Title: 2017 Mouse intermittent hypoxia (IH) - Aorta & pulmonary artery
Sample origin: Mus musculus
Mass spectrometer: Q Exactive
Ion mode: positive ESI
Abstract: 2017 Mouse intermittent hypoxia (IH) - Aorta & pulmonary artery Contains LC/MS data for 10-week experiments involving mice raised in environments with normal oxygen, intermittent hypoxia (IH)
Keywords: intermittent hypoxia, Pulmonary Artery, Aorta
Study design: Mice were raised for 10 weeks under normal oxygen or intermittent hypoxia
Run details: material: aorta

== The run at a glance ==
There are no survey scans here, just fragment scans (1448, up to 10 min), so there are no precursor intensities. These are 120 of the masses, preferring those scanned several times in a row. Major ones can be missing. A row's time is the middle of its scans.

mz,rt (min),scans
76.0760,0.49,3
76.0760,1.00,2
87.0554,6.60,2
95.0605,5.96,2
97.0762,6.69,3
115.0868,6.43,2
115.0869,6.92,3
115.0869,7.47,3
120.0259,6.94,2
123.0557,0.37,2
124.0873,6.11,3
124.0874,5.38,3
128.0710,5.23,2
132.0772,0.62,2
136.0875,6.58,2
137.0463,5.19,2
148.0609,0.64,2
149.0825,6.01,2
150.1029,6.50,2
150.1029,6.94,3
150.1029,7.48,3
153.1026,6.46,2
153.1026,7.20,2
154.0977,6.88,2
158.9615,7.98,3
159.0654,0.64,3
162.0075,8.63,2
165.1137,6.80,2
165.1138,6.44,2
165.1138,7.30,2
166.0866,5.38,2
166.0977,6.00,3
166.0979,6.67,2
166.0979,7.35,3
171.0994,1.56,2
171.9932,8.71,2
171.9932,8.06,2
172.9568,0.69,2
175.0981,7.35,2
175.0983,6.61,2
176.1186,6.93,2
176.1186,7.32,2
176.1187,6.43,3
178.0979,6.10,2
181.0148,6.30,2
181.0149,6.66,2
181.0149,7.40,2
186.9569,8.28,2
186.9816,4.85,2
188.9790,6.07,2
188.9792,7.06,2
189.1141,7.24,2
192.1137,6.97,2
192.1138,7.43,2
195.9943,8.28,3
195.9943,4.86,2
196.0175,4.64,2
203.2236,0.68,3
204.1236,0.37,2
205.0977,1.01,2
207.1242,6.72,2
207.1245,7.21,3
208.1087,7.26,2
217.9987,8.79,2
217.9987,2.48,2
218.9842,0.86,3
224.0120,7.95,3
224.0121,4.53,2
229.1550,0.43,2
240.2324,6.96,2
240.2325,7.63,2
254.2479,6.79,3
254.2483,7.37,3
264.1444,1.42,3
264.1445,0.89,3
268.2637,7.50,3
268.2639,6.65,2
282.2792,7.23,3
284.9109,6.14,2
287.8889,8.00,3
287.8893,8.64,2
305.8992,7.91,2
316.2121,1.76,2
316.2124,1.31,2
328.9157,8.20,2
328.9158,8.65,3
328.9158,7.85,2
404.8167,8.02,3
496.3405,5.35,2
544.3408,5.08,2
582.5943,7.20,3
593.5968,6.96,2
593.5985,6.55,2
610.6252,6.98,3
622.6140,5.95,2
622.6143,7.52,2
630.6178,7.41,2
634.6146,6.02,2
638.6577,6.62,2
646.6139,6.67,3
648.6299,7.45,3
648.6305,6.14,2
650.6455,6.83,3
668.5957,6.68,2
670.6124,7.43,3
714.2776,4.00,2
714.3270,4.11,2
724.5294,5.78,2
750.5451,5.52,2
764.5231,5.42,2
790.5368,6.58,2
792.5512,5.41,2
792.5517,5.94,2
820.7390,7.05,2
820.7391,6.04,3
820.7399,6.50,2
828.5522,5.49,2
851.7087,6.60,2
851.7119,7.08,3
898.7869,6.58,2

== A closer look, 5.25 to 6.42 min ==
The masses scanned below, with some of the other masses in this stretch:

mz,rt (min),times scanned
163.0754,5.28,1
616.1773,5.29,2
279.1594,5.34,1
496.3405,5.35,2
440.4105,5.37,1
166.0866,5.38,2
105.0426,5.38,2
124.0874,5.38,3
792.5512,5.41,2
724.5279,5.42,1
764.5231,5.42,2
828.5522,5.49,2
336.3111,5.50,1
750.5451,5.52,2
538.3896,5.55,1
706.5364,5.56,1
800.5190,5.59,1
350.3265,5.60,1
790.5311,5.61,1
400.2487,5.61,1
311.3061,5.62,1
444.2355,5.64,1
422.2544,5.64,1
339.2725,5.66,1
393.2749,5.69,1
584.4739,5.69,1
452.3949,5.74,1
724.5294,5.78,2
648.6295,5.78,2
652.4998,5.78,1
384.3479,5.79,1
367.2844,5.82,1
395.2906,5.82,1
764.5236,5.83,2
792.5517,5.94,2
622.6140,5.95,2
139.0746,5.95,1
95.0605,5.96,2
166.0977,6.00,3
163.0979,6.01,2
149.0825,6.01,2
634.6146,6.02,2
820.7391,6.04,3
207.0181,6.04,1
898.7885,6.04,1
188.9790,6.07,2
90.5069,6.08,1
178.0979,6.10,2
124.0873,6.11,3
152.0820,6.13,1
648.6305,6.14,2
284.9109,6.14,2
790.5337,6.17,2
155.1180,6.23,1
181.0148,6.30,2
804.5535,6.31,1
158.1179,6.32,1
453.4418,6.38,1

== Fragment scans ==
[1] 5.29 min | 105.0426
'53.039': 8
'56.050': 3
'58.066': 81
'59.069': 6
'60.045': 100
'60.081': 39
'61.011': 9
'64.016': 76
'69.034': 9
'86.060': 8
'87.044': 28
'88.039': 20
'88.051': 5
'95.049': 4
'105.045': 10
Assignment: Composition C4H6N2Na+; not identified further. Another ion of the same compound would help confirm this.

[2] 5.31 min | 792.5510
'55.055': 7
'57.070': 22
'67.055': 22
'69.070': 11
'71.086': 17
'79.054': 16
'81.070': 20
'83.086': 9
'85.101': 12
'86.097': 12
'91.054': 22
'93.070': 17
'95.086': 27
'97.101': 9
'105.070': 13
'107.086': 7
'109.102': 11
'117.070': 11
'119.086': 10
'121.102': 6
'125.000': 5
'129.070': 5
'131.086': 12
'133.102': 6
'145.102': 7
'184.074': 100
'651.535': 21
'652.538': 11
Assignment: Ion formula probably C45H79NO8P+. Likely class: Glycerophospholipids.
Peak assignments: 651.535: C43H71O4+ | 184.074: C5H15NO4P+ | 145.102: C11H13+ | 133.102: C10H13+ | 131.086: C10H11+ | 129.070: C10H9+ | 125.000: C2H6O4P+ | 121.102: C9H13+ | 119.086: C9H11+ | 117.070: C9H9+ | 109.102: C8H13+ | 107.086: C8H11+ | 105.070: C8H9+ | 97.101: C7H13+ | 95.086: C7H11+ | 93.070: C7H9+ | 91.054: C7H7+ | 86.097: C5H12N+ | 85.101: C6H13+ | 83.086: C6H11+ | 81.070: C6H9+ | 79.054: C6H7+ | 71.086: C5H11+ | 69.070: C5H9+ | 67.055: C5H7+ | 57.070: C4H9+ | 55.055: C4H7+

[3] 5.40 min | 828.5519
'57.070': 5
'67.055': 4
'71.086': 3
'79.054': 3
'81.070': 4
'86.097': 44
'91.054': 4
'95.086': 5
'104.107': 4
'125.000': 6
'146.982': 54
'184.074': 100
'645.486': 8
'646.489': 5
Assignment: Ion formula probably C46H80NNaO8P+. Likely class: Glycerophospholipids.
Peak assignments: 146.982: C2H5NaO4P+ | 95.086: C7H11+ | 86.097: C5H12N+ | 57.070: C4H9+

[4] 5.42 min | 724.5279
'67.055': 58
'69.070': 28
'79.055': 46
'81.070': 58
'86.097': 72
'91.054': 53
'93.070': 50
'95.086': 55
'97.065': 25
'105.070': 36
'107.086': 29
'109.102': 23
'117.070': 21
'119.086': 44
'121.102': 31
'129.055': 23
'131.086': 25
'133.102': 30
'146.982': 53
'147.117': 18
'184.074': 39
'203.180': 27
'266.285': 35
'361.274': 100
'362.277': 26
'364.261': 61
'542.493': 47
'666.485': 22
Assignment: Ion formula probably C41H75NO7P+. This scan alone may not settle the call.
Peak assignments: 542.493: C36H64NO2+ | 364.261: C18H39NO4P+ | 361.274: C23H37O3+ | 266.285: C18H36N+ | 203.180: C15H23+ | 184.074: C5H15NO4P+ | 147.117: C11H15+ | 133.102: C10H13+ | 131.086: C10H11+ | 129.055: C6H9O3+ | 121.102: C9H13+ | 119.086: C9H11+ | 117.070: C9H9+ | 109.102: C8H13+ | 107.086: C8H11+ | 105.070: C8H9+ | 97.065: C6H9O+ | 95.086: C7H11+ | 93.070: C7H9+ | 91.054: C7H7+ | 86.097: C5H12N+ | 81.070: C6H9+ | 79.055: C6H7+ | 69.070: C5H9+ | 67.055: C5H7+

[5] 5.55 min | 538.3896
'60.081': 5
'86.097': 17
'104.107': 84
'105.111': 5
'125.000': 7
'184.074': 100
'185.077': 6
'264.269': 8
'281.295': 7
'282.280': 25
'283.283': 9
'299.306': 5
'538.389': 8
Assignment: A weak lead: LPC 19:0, C27H56NO7P, [M+H]+.
Peak assignments: 538.389: precursor | 282.280: C18H36NO+ | 264.269: C18H34N+ | 184.074: C5H15NO4P+ | 125.000: C2H6O4P+ | 104.107: C5H14NO+ | 86.097: C5H12N+ | 60.081: C3H10N+

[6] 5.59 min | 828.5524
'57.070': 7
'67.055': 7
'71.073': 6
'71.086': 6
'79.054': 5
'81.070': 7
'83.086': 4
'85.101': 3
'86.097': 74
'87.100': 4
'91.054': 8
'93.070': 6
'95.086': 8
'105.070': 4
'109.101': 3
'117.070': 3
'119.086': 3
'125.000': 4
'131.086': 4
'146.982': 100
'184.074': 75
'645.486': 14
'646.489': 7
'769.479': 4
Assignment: C46H80NNaO8P+; most likely C46H80NO8P as [M+Na]+. No structure assigned.
Peak assignments: 146.982: C2H5NaO4P+ | 95.086: C7H11+ | 93.070: C7H9+ | 91.054: C7H7+ | 86.097: C5H12N+ | 81.070: C6H9+ | 79.054: C6H7+ | 71.086: C5H11+ | 67.055: C5H7+ | 57.070: C4H9+

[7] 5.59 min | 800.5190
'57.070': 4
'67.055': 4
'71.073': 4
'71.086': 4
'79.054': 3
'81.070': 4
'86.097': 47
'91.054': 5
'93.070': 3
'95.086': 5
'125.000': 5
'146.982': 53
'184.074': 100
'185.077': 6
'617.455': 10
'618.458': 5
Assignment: Ion formula probably C44H76NNaO8P+. Likely class: Glycerophospholipids.
Peak assignments: 146.982: C2H5NaO4P+ | 95.086: C7H11+ | 91.054: C7H7+ | 86.097: C5H12N+ | 81.070: C6H9+ | 71.086: C5H11+ | 57.070: C4H9+

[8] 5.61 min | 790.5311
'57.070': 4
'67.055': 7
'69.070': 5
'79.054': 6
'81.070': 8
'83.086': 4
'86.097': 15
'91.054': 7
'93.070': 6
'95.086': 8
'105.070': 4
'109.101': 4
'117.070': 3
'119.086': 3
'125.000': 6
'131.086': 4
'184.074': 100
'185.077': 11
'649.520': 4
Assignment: Fragments with one fitting formula: 95.086 C7H11+, 93.070 C7H9+, 91.054 C7H7+, 86.097 C5H12N+, 81.070 C6H9+, 79.054 C6H7+, 67.055 C5H7+.

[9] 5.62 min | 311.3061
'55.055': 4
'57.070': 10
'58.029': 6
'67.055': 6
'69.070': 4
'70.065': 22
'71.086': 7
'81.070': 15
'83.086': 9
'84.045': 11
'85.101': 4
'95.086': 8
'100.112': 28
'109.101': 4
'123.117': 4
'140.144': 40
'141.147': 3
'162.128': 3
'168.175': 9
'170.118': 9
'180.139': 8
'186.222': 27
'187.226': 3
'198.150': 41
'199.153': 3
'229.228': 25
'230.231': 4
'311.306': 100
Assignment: Ion formula probably C19H39N2O+. Another ion of the same compound would help confirm this.
Peak assignments: 311.306: precursor | 229.228: C13H29N2O+ | 186.222: C12H28N+ | 168.175: C11H22N+ | 162.128: C11H16N+ | 140.144: C9H18N+ | 123.117: C9H15+ | 109.101: C8H13+ | 100.112: C6H14N+ | 95.086: C7H11+ | 85.101: C6H13+ | 84.045: C4H6NO+ | 83.086: C6H11+ | 81.070: C6H9+ | 71.086: C5H11+ | 70.065: C4H8N+ | 69.070: C5H9+ | 67.055: C5H7+ | 58.029: C2H4NO+ | 57.070: C4H9+ | 55.055: C4H7+

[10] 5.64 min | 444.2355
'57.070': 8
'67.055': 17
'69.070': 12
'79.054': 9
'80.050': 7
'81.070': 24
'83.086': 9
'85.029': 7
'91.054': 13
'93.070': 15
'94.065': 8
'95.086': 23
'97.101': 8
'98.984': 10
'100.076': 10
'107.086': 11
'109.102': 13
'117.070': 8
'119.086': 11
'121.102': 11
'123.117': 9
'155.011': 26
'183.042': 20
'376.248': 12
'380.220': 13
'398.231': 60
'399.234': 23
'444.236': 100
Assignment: Ion formula probably C23H35NNaO6+. Another ion of the same compound would help confirm this.
Peak assignments: 444.236: precursor | 398.231: C22H33NNaO4+ | 380.220: C22H31NNaO3+ | 376.248: C22H34NO4+ | 183.042: C10H8NaO2+ | 123.117: C9H15+ | 121.102: C9H13+ | 119.086: C9H11+ | 117.070: C9H9+ | 109.102: C8H13+ | 107.086: C8H11+ | 100.076: C5H10NO+ | 97.101: C7H13+ | 95.086: C7H11+ | 94.065: C6H8N+ | 93.070: C7H9+ | 91.054: C7H7+ | 85.029: C4H5O2+ | 83.086: C6H11+ | 81.070: C6H9+ | 80.050: C5H6N+ | 79.054: C6H7+ | 69.070: C5H9+ | 67.055: C5H7+ | 57.070: C4H9+

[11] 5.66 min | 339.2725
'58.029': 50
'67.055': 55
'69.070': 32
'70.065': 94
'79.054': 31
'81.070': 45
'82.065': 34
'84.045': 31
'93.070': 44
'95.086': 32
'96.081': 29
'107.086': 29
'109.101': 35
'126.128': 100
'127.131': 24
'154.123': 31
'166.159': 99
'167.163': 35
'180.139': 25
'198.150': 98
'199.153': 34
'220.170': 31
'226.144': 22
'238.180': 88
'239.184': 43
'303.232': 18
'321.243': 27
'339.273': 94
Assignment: Fragments with one fitting formula: 126.128 C8H16N+, 109.101 C8H13+, 107.086 C8H11+, 96.081 C6H10N+, 95.086 C7H11+, 93.070 C7H9+, 84.045 C4H6NO+, 82.065 C5H8N+, 81.070 C6H9+, 79.054 C6H7+, 70.065 C4H8N+, 69.070 C5H9+, 67.055 C5H7+, 58.029 C2H4NO+.

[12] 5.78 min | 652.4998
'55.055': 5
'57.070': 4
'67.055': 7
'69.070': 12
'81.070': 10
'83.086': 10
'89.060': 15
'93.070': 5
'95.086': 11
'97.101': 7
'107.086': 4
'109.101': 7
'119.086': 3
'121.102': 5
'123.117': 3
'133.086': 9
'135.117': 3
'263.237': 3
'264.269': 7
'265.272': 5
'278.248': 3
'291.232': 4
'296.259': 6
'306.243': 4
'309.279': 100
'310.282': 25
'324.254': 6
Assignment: [M+NH4]+ of C34H66O10; a weak lead is CCCCCCCCC=CCCCCCCCC(=O)OCCOCCOCCOCCOCCOCCOCCOCCO or something close to it. Likely class: Fatty Acyls.
Peak assignments: 324.254: C19H34NO3+ | 309.279: C20H37O2+ | 296.259: C18H34NO2+ | 291.232: C19H31O2+ | 264.269: C18H34N+ | 121.102: C9H13+ | 109.101: C8H13+ | 97.101: C7H13+ | 95.086: C7H11+ | 93.070: C7H9+ | 83.086: C6H11+ | 81.070: C6H9+ | 69.070: C5H9+ | 67.055: C5H7+ | 55.055: C4H7+

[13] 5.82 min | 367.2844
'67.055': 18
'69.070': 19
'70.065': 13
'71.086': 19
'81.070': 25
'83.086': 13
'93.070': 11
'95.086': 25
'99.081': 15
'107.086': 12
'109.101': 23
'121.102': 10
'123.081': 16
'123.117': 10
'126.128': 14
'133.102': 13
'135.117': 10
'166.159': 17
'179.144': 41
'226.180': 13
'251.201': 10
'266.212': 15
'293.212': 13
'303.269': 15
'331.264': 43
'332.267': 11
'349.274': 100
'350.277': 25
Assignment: Neutral losses: H2O to 349.274, 2 H2O to 331.264, CH2O2 + H2O to 303.269. Fragments with one fitting formula: 166.159 C11H20N+, 135.117 C10H15+, 133.102 C10H13+, 126.128 C8H16N+, 123.117 C9H15+, 123.081 C8H11O+, 121.102 C9H13+, 109.101 C8H13+, 107.086 C8H11+, 99.081 C6H11O+, 95.086 C7H11+, 93.070 C7H9+, 83.086 C6H11+, 81.070 C6H9+, 71.086 C5H11+, 70.065 C4H8N+, 69.070 C5H9+, 67.055 C5H7+.

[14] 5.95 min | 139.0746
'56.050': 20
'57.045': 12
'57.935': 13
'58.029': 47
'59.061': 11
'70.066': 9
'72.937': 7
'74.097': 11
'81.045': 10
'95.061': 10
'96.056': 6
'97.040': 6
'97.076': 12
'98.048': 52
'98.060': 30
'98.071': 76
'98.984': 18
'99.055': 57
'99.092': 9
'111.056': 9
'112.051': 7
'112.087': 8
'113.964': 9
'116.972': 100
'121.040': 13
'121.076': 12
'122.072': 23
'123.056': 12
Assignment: Fragments with one fitting formula: 123.056 C6H7N2O+, 122.072 C6H8N3+, 112.051 C4H6N3O+, 111.056 C5H7N2O+, 99.055 C4H7N2O+, 98.071 C4H8N3+, 98.060 C5H8NO+, 97.076 C5H9N2+, 97.040 C4H5N2O+, 96.056 C4H6N3+, 95.061 C5H7N2+, 81.045 C4H5N2+, 74.097 C4H12N+, 70.066 C4H8N+, 59.061 C2H7N2+.

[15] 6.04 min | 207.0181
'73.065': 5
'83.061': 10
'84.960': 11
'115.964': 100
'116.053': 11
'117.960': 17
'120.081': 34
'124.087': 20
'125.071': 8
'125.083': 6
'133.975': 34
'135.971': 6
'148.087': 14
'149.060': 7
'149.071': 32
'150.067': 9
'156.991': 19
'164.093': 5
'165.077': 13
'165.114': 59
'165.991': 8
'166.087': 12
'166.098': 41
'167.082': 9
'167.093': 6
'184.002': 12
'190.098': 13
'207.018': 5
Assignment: Fragments with one fitting formula: 83.061 C4H7N2+.

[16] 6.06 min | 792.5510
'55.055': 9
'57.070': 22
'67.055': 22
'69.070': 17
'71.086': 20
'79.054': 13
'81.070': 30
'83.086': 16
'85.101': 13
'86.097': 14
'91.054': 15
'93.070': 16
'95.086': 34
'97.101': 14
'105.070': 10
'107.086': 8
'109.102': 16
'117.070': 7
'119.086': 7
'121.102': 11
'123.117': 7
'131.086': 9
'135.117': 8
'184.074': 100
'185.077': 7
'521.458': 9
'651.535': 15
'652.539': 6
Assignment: Ion formula probably C45H79NO8P+. Likely class: Glycerophospholipids.
Peak assignments: 521.458: C33H61O4+ | 184.074: C5H15NO4P+ | 135.117: C10H15+ | 131.086: C10H11+ | 123.117: C9H15+ | 121.102: C9H13+ | 119.086: C9H11+ | 117.070: C9H9+ | 109.102: C8H13+ | 107.086: C8H11+ | 105.070: C8H9+ | 97.101: C7H13+ | 95.086: C7H11+ | 93.070: C7H9+ | 91.054: C7H7+ | 86.097: C5H12N+ | 85.101: C6H13+ | 83.086: C6H11+ | 81.070: C6H9+ | 79.054: C6H7+ | 71.086: C5H11+ | 69.070: C5H9+ | 67.055: C5H7+ | 57.070: C4H9+ | 55.055: C4H7+

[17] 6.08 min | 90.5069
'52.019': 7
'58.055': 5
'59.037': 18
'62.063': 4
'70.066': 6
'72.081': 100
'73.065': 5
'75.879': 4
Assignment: No confident match or formula.

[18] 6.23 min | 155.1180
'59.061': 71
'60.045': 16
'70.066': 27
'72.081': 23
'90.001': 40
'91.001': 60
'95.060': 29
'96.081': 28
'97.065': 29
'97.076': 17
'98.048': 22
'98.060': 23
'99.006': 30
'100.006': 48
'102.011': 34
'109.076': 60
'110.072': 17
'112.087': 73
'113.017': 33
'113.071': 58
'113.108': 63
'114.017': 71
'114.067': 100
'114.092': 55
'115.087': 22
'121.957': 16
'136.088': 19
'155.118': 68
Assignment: Ion formula probably C8H15N2O+. This spectrum alone may not be enough to confirm it.

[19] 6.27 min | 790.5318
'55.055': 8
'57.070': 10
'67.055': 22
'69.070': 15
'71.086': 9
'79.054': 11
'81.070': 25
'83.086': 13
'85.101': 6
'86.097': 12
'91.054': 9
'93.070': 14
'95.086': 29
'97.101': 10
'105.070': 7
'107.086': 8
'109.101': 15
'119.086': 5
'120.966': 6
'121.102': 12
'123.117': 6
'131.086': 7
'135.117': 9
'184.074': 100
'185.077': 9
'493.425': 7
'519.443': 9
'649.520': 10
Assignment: Fragments with one fitting formula: 135.117 C10H15+, 131.086 C10H11+, 123.117 C9H15+, 121.102 C9H13+, 119.086 C9H11+, 109.101 C8H13+, 107.086 C8H11+, 105.070 C8H9+, 97.101 C7H13+, 95.086 C7H11+, 93.070 C7H9+, 91.054 C7H7+, 86.097 C5H12N+, 85.101 C6H13+, 83.086 C6H11+, 81.070 C6H9+, 79.054 C6H7+, 71.086 C5H11+, 69.070 C5H9+, 67.055 C5H7+, 57.070 C4H9+, 55.055 C4H7+.

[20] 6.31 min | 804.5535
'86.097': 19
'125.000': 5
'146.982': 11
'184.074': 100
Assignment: Ion formula probably C44H80NNaO8P+. Likely class: Glycerophospholipids.
Peak assignments: 146.982: C2H5NaO4P+ | 86.097: C5H12N+

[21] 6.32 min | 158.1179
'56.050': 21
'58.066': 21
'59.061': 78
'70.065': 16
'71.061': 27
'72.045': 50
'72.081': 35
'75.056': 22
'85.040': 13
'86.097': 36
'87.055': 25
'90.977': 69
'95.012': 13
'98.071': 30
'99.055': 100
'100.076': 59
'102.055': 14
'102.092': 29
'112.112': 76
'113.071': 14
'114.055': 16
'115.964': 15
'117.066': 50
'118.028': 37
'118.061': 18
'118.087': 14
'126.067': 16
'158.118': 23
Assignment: Ion formula probably C8H16NO2+.

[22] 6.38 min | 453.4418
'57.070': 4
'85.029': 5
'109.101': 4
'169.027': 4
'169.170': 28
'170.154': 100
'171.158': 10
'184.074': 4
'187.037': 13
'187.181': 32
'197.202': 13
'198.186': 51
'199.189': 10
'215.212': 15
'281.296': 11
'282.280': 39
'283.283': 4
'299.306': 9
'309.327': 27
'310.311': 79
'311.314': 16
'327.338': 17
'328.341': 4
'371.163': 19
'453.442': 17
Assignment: C28H57N2O2+; most likely C28H56N2O2 as [M+H]+. No structure assigned.
Possible structures for C28H56N2O2 [M+H]+ (probability): N-[2-(octanoylamino)ethyl]octadecanamide, CCCCCCCCCCCCCCCCCC(=O)NCCNC(=O)CCCCCCC 0.48 | CCCCCCCCCCCCCCCC(=O)NCCNC(=O)CCCCCCCCC (in silico) 0.03 | none of these 0.49
Peak assignments: 453.442: precursor | 327.338: C20H43N2O+ | 310.311: C20H40NO+ | 309.327: C20H41N2+ | 299.306: C18H39N2O+ | 282.280: C18H36NO+ | 281.296: C18H37N2+ | 215.212: C12H27N2O+ | 198.186: C12H24NO+ | 197.202: C12H25N2+ | 187.181: C10H23N2O+ | 170.154: C10H20NO+ | 169.170: C10H21N2+ | 109.101: C8H13+ | 85.029: C4H5O2+

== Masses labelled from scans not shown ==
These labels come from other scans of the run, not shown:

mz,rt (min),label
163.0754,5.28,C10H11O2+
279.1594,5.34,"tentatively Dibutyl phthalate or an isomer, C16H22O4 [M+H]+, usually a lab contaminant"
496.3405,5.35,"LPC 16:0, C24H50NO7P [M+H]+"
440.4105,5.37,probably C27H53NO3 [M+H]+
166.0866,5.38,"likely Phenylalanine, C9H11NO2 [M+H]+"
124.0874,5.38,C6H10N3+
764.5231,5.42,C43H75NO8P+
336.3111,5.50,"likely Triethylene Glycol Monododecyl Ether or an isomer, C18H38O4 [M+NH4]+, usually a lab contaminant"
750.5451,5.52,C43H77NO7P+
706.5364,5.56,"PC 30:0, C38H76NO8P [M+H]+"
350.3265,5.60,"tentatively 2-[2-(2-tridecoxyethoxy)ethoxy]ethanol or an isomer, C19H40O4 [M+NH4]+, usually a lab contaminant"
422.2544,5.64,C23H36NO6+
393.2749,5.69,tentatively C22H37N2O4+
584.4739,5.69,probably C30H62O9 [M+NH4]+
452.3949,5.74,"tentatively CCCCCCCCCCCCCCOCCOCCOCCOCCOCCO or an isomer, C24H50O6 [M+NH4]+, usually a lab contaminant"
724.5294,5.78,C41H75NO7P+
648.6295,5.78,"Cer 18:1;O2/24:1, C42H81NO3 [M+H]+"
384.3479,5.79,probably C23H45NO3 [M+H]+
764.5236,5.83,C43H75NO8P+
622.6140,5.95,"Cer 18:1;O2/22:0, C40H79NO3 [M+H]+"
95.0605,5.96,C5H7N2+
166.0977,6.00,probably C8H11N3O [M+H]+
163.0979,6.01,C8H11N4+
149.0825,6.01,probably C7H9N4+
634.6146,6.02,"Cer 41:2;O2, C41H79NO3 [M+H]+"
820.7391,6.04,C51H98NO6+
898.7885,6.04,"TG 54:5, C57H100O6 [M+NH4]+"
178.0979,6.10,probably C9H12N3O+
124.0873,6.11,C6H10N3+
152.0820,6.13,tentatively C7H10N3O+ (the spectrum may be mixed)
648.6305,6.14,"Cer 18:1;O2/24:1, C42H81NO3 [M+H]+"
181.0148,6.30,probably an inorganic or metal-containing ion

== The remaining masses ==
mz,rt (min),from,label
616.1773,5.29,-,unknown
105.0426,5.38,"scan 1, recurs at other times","probably C4H6N2Na+ (perhaps background, or a peak's tail)"
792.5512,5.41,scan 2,tentatively C45H79NO8P+
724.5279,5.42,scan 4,tentatively C41H75NO7P+
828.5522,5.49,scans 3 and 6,probably C46H80NO8P [M+Na]+
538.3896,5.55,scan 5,"tentatively LPC 19:0, C27H56NO7P [M+H]+"
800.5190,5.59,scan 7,tentatively C44H76NNaO8P+
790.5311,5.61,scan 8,unknown
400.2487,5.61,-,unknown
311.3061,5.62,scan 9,tentatively C19H39N2O+
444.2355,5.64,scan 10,tentatively C23H35NNaO6+
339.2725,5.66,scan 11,unknown
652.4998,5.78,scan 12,"tentatively CCCCCCCCC=CCCCCCCCC(=O)OCCOCCOCCOCCOCCOCCOCCOCCO or an isomer, C34H66O10 [M+NH4]+, usually a lab contaminant"
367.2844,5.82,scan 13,unknown
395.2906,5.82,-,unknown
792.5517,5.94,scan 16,tentatively C45H79NO8P+
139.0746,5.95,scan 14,unknown
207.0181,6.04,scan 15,unknown
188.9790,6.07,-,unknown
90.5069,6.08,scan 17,unknown
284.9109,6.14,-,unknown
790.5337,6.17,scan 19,unknown
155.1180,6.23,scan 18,tentatively C8H15N2O+
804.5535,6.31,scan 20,tentatively C44H80NNaO8P+
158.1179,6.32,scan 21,tentatively C8H16NO2+
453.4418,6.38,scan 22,probably C28H56N2O2 [M+H]+